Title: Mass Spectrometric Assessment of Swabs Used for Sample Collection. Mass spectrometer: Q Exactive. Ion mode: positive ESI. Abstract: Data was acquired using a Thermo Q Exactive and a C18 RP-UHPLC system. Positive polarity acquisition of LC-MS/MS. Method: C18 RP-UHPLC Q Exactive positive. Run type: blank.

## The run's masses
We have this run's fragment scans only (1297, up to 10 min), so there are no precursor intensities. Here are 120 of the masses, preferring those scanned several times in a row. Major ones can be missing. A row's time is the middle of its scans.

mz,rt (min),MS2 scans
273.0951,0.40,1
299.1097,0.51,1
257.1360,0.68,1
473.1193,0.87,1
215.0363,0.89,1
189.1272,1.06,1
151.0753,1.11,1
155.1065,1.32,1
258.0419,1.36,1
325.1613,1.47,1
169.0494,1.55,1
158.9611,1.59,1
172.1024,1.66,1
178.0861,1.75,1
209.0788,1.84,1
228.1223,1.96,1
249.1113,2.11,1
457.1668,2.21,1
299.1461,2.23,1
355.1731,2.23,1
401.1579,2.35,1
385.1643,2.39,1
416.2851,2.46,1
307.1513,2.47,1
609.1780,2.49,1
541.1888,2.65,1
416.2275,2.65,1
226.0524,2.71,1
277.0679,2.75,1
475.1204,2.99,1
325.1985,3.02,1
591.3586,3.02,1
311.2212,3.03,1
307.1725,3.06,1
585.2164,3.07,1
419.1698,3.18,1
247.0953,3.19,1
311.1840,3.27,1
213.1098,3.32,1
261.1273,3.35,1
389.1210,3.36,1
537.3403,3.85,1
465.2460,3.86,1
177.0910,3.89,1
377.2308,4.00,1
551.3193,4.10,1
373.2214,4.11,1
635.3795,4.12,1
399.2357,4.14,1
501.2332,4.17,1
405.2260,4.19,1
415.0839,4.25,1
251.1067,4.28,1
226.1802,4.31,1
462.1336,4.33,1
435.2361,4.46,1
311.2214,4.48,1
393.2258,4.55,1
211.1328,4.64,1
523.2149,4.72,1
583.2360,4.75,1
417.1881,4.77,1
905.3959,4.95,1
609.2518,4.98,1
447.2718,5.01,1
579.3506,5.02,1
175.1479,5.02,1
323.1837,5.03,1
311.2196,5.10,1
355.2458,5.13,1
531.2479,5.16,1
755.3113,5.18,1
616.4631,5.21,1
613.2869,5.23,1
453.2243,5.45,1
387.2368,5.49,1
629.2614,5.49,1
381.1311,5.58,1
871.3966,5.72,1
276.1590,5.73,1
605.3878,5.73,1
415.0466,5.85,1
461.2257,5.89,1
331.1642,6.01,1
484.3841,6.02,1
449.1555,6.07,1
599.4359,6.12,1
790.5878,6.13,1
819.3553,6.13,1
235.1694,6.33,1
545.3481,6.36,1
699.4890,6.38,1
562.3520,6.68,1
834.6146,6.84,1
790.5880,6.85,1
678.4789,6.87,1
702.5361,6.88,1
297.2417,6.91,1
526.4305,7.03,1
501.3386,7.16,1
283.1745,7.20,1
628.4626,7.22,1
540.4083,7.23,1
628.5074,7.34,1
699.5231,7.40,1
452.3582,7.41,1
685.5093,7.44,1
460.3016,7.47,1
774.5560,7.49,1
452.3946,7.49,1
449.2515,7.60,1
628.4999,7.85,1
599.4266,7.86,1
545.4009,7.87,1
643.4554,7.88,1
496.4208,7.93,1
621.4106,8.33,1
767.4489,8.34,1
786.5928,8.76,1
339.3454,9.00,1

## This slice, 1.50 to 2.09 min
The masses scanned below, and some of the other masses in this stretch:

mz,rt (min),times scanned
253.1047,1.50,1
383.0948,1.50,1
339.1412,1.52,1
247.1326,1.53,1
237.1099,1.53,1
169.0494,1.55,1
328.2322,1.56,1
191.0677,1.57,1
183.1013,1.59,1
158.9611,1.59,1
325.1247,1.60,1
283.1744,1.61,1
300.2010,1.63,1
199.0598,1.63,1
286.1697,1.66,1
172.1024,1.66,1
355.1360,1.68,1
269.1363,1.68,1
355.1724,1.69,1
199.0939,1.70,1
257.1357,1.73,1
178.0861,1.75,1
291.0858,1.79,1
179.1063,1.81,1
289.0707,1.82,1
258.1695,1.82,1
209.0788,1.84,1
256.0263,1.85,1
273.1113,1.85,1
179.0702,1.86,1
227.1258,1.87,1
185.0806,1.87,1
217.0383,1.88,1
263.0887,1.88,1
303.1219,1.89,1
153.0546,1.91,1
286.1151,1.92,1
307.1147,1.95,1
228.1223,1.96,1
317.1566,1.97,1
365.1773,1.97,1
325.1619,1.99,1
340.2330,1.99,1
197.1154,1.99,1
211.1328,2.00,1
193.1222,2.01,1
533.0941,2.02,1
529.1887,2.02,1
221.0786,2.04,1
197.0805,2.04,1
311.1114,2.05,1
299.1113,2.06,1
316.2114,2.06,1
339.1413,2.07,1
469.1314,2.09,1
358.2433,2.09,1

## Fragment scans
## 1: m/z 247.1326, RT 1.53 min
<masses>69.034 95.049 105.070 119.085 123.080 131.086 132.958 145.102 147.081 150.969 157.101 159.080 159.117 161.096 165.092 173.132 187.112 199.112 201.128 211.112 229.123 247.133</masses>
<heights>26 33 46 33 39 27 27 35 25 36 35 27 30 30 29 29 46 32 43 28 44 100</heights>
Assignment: The ion is C15H19O3+. Confidence 0.99.
Peak assignments: 69.034 C4H5O+; 95.049 C6H7O+; 105.070 C8H9+; 119.085 C9H11+; 123.080 C8H11O+; 131.086 C10H11+; 145.102 C11H13+; 147.081 C10H11O+; 157.101 C12H13+ (C3H6O3 lost); 159.080 C11H11O+ (C4H8O2 lost); 159.117 C12H15+ (C3H4O3 lost); 161.096 C11H13O+ (C4H6O2 lost); 165.092 C10H13O2+ (C5H6O lost); 173.132 C13H17+ (C2H2O3 lost); 187.112 C13H15O+ (C2H4O2 lost); 199.112 C14H15O+ (CH4O2 lost); 201.128 C14H17O+ (CH2O2 lost); 211.112 C15H15O+ (2 H2O lost); 229.123 C15H17O2+ (H2O lost); 247.133 precursor

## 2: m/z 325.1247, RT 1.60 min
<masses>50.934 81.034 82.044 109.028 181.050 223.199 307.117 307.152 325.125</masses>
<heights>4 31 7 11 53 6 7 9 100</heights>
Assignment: Tentative formulas, best first: C14H22NaO7+, score 0.68. The first would be C14H22O7 as [M+Na]+. If C14H22NaO7+: assigned ions: 307.117 C14H20NaO6+, 181.050 C9H9O4+, 109.028 C6H5O2+, 81.034 C5H5O+.

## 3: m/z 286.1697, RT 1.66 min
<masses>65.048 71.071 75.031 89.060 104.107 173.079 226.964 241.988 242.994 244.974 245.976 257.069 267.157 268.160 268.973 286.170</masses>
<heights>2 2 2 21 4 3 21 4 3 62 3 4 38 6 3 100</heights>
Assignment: Fragments with one fitting formula: 104.107 C5H14NO+.

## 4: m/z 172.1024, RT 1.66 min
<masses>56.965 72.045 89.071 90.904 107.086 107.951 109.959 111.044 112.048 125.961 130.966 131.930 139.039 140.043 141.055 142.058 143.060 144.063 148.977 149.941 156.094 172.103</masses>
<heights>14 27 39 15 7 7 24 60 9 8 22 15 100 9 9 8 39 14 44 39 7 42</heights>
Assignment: Not annotated.

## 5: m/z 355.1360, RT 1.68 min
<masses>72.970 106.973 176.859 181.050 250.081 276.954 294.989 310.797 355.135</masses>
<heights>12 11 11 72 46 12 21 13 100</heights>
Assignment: Tentative composition C15H24NaO8+. Confidence 0.50.
Peak assignments: 181.050 C9H9O4+; 250.081 C11H15NaO5+•; 355.135 precursor

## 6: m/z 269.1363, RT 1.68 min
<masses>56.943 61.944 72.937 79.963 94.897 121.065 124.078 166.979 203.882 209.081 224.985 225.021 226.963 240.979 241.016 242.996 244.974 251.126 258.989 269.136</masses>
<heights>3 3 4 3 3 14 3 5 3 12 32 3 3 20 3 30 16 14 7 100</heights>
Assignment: Tentative composition C12H22NaO5+.

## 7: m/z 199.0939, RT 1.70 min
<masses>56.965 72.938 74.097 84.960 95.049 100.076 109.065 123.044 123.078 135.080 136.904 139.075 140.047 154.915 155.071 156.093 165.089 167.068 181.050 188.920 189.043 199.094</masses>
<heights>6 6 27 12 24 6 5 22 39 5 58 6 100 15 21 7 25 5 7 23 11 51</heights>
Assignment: The ion is C8H16NaO4+. Another ion of the same compound would help confirm this. Some main peaks are unassigned, so the spectrum may be mixed.

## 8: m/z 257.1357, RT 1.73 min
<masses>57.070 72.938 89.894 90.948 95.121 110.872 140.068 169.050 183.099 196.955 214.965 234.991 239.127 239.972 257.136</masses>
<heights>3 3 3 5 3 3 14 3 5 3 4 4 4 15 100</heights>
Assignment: The ion is C11H22NaO5+. This scan alone may not settle the call.

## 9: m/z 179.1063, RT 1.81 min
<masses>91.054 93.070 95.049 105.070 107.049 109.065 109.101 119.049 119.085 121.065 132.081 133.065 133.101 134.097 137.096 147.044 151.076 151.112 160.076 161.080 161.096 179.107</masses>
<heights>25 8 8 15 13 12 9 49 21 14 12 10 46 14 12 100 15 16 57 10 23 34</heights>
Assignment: The ion is C11H15O2+. Confidence 0.99.
Peak assignments: 91.054 C7H7+ (C4H8O2 lost); 93.070 C7H9+ (C4H6O2 lost); 95.049 C6H7O+ (C5H8O lost); 105.070 C8H9+ (C3H6O2 lost); 107.049 C7H7O+ (C4H8O lost); 109.065 C7H9O+ (C4H6O lost); 109.101 C8H13+ (C3H2O2 lost); 119.049 C8H7O+ (C3H8O lost); 119.085 C9H11+ (C2H4O2 lost); 121.065 C8H9O+ (C3H6O lost); 133.065 C9H9O+ (C2H6O lost); 133.101 C10H13+ (CH2O2 lost); 137.096 C9H13O+ (C2H2O lost); 151.076 C9H11O2+ (C2H4 lost); 151.112 C10H15O+ (CO lost); 161.096 C11H13O+ (H2O lost); 179.107 precursor

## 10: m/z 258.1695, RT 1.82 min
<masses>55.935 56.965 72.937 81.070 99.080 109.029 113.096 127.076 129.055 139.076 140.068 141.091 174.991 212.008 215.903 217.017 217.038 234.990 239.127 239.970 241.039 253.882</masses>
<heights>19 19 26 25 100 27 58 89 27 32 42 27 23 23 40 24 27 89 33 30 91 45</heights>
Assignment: Tentative composition C13H24NO4+.

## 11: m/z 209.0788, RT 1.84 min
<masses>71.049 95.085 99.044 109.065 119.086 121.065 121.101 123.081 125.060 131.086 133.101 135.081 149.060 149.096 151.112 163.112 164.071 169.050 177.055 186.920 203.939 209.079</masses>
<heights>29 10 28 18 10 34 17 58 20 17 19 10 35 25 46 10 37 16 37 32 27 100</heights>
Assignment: Fragments with one fitting formula: 125.060 C7H9O2+, 123.081 C8H11O+, 109.065 C7H9O+, 99.044 C5H7O2+, 95.085 C7H11+, 71.049 C4H7O+.

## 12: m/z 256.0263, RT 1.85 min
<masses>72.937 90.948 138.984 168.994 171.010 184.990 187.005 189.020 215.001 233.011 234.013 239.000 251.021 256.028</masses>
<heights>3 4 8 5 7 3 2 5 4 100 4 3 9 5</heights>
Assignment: Probably not a sample metabolite as such: iron adduct ion, FeC9H14NO4+. Confidence 0.76.

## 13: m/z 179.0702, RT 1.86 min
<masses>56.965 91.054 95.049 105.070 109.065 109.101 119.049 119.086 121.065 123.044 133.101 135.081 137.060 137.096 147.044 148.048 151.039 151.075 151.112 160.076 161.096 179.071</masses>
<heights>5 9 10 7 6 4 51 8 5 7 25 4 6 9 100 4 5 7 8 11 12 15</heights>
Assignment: [M+H]+ of C10H10O3; a weak lead is Methyl 4-hydroxycinnamate, COC(=O)C=Cc1ccc(O)cc1 or something close to it. Confidence 0.53.
Candidates for C10H10O3 [M+H]+, with the chance of each: Methyl 4-hydroxycinnamate, COC(=O)C=Cc1ccc(O)cc1 39%; Coniferyl aldehyde, COc1cc(C=CC=O)ccc1O 7%; something else 54%
Peak assignments: 91.054 C7H7+ (C3H4O3 lost); 95.049 C6H7O+ (C4H4O2 lost); 105.070 C8H9+ (C2H2O3 lost); 109.065 C7H9O+ (C3H2O2 lost); 119.049 C8H7O+ (C2H4O2 lost); 121.065 C8H9O+ (C2H2O2 lost); 123.044 C7H7O2+ (C3H4O lost); 135.081 C9H11O+ (CO2 lost); 137.060 C8H9O2+ (C2H2O lost); 147.044 C9H7O2+ (CH4O lost); 151.039 C8H7O3+ (C2H4 lost); 151.075 C9H11O2+ (CO lost); 179.071 precursor

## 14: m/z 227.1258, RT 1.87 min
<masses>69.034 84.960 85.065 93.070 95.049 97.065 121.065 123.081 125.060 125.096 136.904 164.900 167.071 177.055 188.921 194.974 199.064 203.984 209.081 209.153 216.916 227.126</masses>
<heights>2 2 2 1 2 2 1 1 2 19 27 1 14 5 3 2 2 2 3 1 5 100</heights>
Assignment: Fragments with one fitting formula: 167.071 C9H11O3+, 93.070 C7H9+, 85.065 C5H9O+.

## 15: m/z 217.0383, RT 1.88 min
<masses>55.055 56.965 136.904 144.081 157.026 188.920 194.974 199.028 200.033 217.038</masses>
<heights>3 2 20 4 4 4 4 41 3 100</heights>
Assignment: Mass differences fit H2O to 199.028. Fragments with one fitting formula: 55.055 C4H7+.

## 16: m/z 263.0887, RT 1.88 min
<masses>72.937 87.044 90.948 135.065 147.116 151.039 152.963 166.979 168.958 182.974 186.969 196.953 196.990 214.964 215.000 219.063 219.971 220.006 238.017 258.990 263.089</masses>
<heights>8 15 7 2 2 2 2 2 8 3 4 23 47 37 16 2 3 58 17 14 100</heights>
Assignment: Tentative composition C12H16NaO5+. Another ion of the same compound would help confirm this. Some main peaks are unassigned, so the spectrum may be mixed.

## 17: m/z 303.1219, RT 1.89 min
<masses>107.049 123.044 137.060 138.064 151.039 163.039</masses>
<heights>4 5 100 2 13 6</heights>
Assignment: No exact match. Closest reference: 1,2-bis(3,4-dimethoxyphenyl)ethanone, COc1ccc(CC(=O)c2ccc(OC)c(OC)c2)cc1OC ([M+H]+ 317.1384), shifted by -14.0157 (-CH2). That gives C17H18O5 ([M+H]+). The formula is firmer than the structure.
Peak assignments: 107.049 C7H7O+; 123.044 C7H7O2+; 137.060 C8H9O2+; 151.039 C8H7O3+

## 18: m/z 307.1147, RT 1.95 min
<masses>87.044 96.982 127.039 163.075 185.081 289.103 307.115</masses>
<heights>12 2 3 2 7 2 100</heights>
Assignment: Tentative composition C14H20NaO6+. Confidence 0.87.
Peak assignments: 87.044 C4H7O2+; 127.039 C6H7O3+; 163.075 C10H11O2+; 185.081 C9H13O4+; 307.115 precursor

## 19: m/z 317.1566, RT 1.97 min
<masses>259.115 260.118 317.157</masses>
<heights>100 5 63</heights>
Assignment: Tentative composition C13H26NaO7+. Confidence 0.66.
Peak assignments: 259.115 C10H20NaO6+ (C3H6O lost); 317.157 precursor

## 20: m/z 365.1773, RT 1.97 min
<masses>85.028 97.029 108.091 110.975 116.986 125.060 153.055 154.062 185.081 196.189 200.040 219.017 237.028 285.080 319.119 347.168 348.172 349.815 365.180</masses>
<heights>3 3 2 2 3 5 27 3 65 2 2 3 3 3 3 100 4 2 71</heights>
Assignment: Mass differences fit H2O to 347.168. Tentative formulas, best first: C20H29O4S+, score 0.54. The first would be C20H28O4S as [M+H]+. If C20H29O4S+: assigned product ions: 347.168 C20H27O3S+, 185.081 C9H13O4+, 153.055 C8H9O3+, 125.060 C7H9O2+.

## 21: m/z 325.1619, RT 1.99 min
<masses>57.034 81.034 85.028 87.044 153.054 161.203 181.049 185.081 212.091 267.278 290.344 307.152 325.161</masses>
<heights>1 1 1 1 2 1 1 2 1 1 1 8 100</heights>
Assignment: Tentative composition C15H26NaO6+. Confidence 0.81.
Peak assignments: 57.034 C3H5O+; 81.034 C5H5O+; 85.028 C4H5O2+; 87.044 C4H7O2+; 153.054 C8H9O3+; 185.081 C9H13O4+; 307.152 C15H24NaO5+ (H2O lost); 325.161 precursor

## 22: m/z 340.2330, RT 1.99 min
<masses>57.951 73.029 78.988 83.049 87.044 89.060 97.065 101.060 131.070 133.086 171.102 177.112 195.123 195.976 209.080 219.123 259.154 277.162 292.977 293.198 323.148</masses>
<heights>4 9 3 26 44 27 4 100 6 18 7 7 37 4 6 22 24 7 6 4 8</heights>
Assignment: Tentative composition C15H34NO7+. Confidence 0.68.
Peak assignments: 73.029 C3H5O2+; 83.049 C5H7O+; 87.044 C4H7O2+; 89.060 C4H9O2+; 97.065 C6H9O+; 101.060 C5H9O2+; 131.070 C6H11O3+; 133.086 C6H13O3+; 171.102 C9H15O3+; 177.112 C8H17O4+; 195.123 C8H19O5+; 259.154 C13H23O5+

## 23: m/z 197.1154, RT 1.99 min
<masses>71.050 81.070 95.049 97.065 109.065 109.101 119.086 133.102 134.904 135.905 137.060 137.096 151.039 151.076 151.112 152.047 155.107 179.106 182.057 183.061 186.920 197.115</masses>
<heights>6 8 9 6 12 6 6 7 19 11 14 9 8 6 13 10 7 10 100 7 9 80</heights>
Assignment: Tentative composition C9H18NaO3+. This spectrum alone may not be enough to confirm it.

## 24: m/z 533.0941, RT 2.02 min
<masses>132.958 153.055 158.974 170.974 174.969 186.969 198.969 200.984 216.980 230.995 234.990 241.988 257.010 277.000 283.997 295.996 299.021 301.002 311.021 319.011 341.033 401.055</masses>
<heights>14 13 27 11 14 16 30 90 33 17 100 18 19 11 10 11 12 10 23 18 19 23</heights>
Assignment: Fragments with one fitting formula: 153.055 C8H9O3+. Tentative formulas, best first: C19H28NaO12P2+, score 0.11.

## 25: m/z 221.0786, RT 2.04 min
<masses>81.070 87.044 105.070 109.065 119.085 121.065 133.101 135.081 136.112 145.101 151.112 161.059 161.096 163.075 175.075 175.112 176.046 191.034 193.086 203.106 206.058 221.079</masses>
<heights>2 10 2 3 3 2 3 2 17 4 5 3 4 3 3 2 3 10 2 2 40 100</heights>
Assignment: Tentative composition C10H14NaO4+. This spectrum alone may not be enough to confirm it.

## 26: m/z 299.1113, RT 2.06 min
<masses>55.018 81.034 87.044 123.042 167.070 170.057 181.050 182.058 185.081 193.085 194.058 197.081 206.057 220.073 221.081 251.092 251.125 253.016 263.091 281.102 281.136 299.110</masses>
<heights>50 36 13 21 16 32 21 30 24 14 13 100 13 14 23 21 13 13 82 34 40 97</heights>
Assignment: Tentative composition C14H19O7+. This scan alone may not settle the call. Confidence 0.62.
Peak assignments: 55.018 C3H3O+; 81.034 C5H5O+; 87.044 C4H7O2+; 167.070 C9H11O3+; 170.057 C8H10O4+•; 181.050 C9H9O4+; 182.058 C9H10O4+•; 185.081 C9H13O4+; 193.085 C11H13O3+; 194.058 C10H10O4+•; 197.081 C10H13O4+; 206.057 C11H10O4+•; 220.073 C12H12O4+•; 221.081 C12H13O4+ (C2H6O3 lost); 251.092 C13H15O5+ (CH4O2 lost); 263.091 C14H15O5+ (2 H2O lost); 281.102 C14H17O6+ (H2O lost); 299.110 precursor

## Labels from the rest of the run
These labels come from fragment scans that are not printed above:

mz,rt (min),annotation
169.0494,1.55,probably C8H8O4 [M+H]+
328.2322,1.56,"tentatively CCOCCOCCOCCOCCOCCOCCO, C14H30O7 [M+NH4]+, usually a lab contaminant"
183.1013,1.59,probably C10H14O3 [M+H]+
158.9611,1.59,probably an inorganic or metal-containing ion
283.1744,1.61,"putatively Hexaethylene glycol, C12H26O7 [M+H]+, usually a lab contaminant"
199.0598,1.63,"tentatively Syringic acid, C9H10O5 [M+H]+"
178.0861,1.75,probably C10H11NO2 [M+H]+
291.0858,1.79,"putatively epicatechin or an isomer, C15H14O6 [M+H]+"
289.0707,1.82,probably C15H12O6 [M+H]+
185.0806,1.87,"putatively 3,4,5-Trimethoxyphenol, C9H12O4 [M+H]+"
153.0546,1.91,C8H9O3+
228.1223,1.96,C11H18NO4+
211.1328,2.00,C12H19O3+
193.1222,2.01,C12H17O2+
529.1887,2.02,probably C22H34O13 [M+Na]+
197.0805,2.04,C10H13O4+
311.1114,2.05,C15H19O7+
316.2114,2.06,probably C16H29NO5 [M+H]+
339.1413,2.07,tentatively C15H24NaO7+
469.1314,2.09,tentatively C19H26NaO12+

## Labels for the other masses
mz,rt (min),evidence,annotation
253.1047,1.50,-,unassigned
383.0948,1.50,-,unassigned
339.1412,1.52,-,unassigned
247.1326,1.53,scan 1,C15H19O3+
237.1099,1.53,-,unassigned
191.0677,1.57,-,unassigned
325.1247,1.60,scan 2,unassigned
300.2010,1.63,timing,"probably [M+NH4]+ of the molecule that gives 283.1744 (putatively Hexaethylene glycol), usually a lab contaminant"
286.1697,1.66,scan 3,unassigned
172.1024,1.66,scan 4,unassigned
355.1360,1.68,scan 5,tentatively C15H24NaO8+
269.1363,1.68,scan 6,tentatively C12H22NaO5+
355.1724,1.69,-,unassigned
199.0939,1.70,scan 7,probably C8H16NaO4+ (the spectrum may be mixed)
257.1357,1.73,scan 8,probably C11H22NaO5+
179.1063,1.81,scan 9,C11H15O2+
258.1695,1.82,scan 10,tentatively C13H24NO4+
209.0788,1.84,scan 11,unassigned
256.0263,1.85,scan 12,probably an iron adduct ion
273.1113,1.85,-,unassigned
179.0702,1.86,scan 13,"tentatively Methyl 4-hydroxycinnamate or an isomer, C10H10O3 [M+H]+"
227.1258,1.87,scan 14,unassigned
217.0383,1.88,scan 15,unassigned
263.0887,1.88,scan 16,tentatively C12H16NaO5+ (the spectrum may be mixed)
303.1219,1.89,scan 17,probably C17H18O5 [M+H]+
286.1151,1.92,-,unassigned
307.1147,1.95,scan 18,tentatively C14H20NaO6+
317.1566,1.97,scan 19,tentatively C13H26NaO7+
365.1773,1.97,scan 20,unassigned
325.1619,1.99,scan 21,tentatively C15H26NaO6+
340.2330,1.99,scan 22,tentatively C15H34NO7+
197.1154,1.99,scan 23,tentatively C9H18NaO3+
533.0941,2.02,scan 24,unassigned
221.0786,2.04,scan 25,tentatively C10H14NaO4+
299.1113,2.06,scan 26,tentatively C14H19O7+
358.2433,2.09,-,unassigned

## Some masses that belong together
- At 1.61 min, 2 masses probably come from one molecule, putatively Hexaethylene glycol (C12H26O7), usually a lab contaminant: 283.1744 [M+H]+ and 300.2010 [M+NH4]+.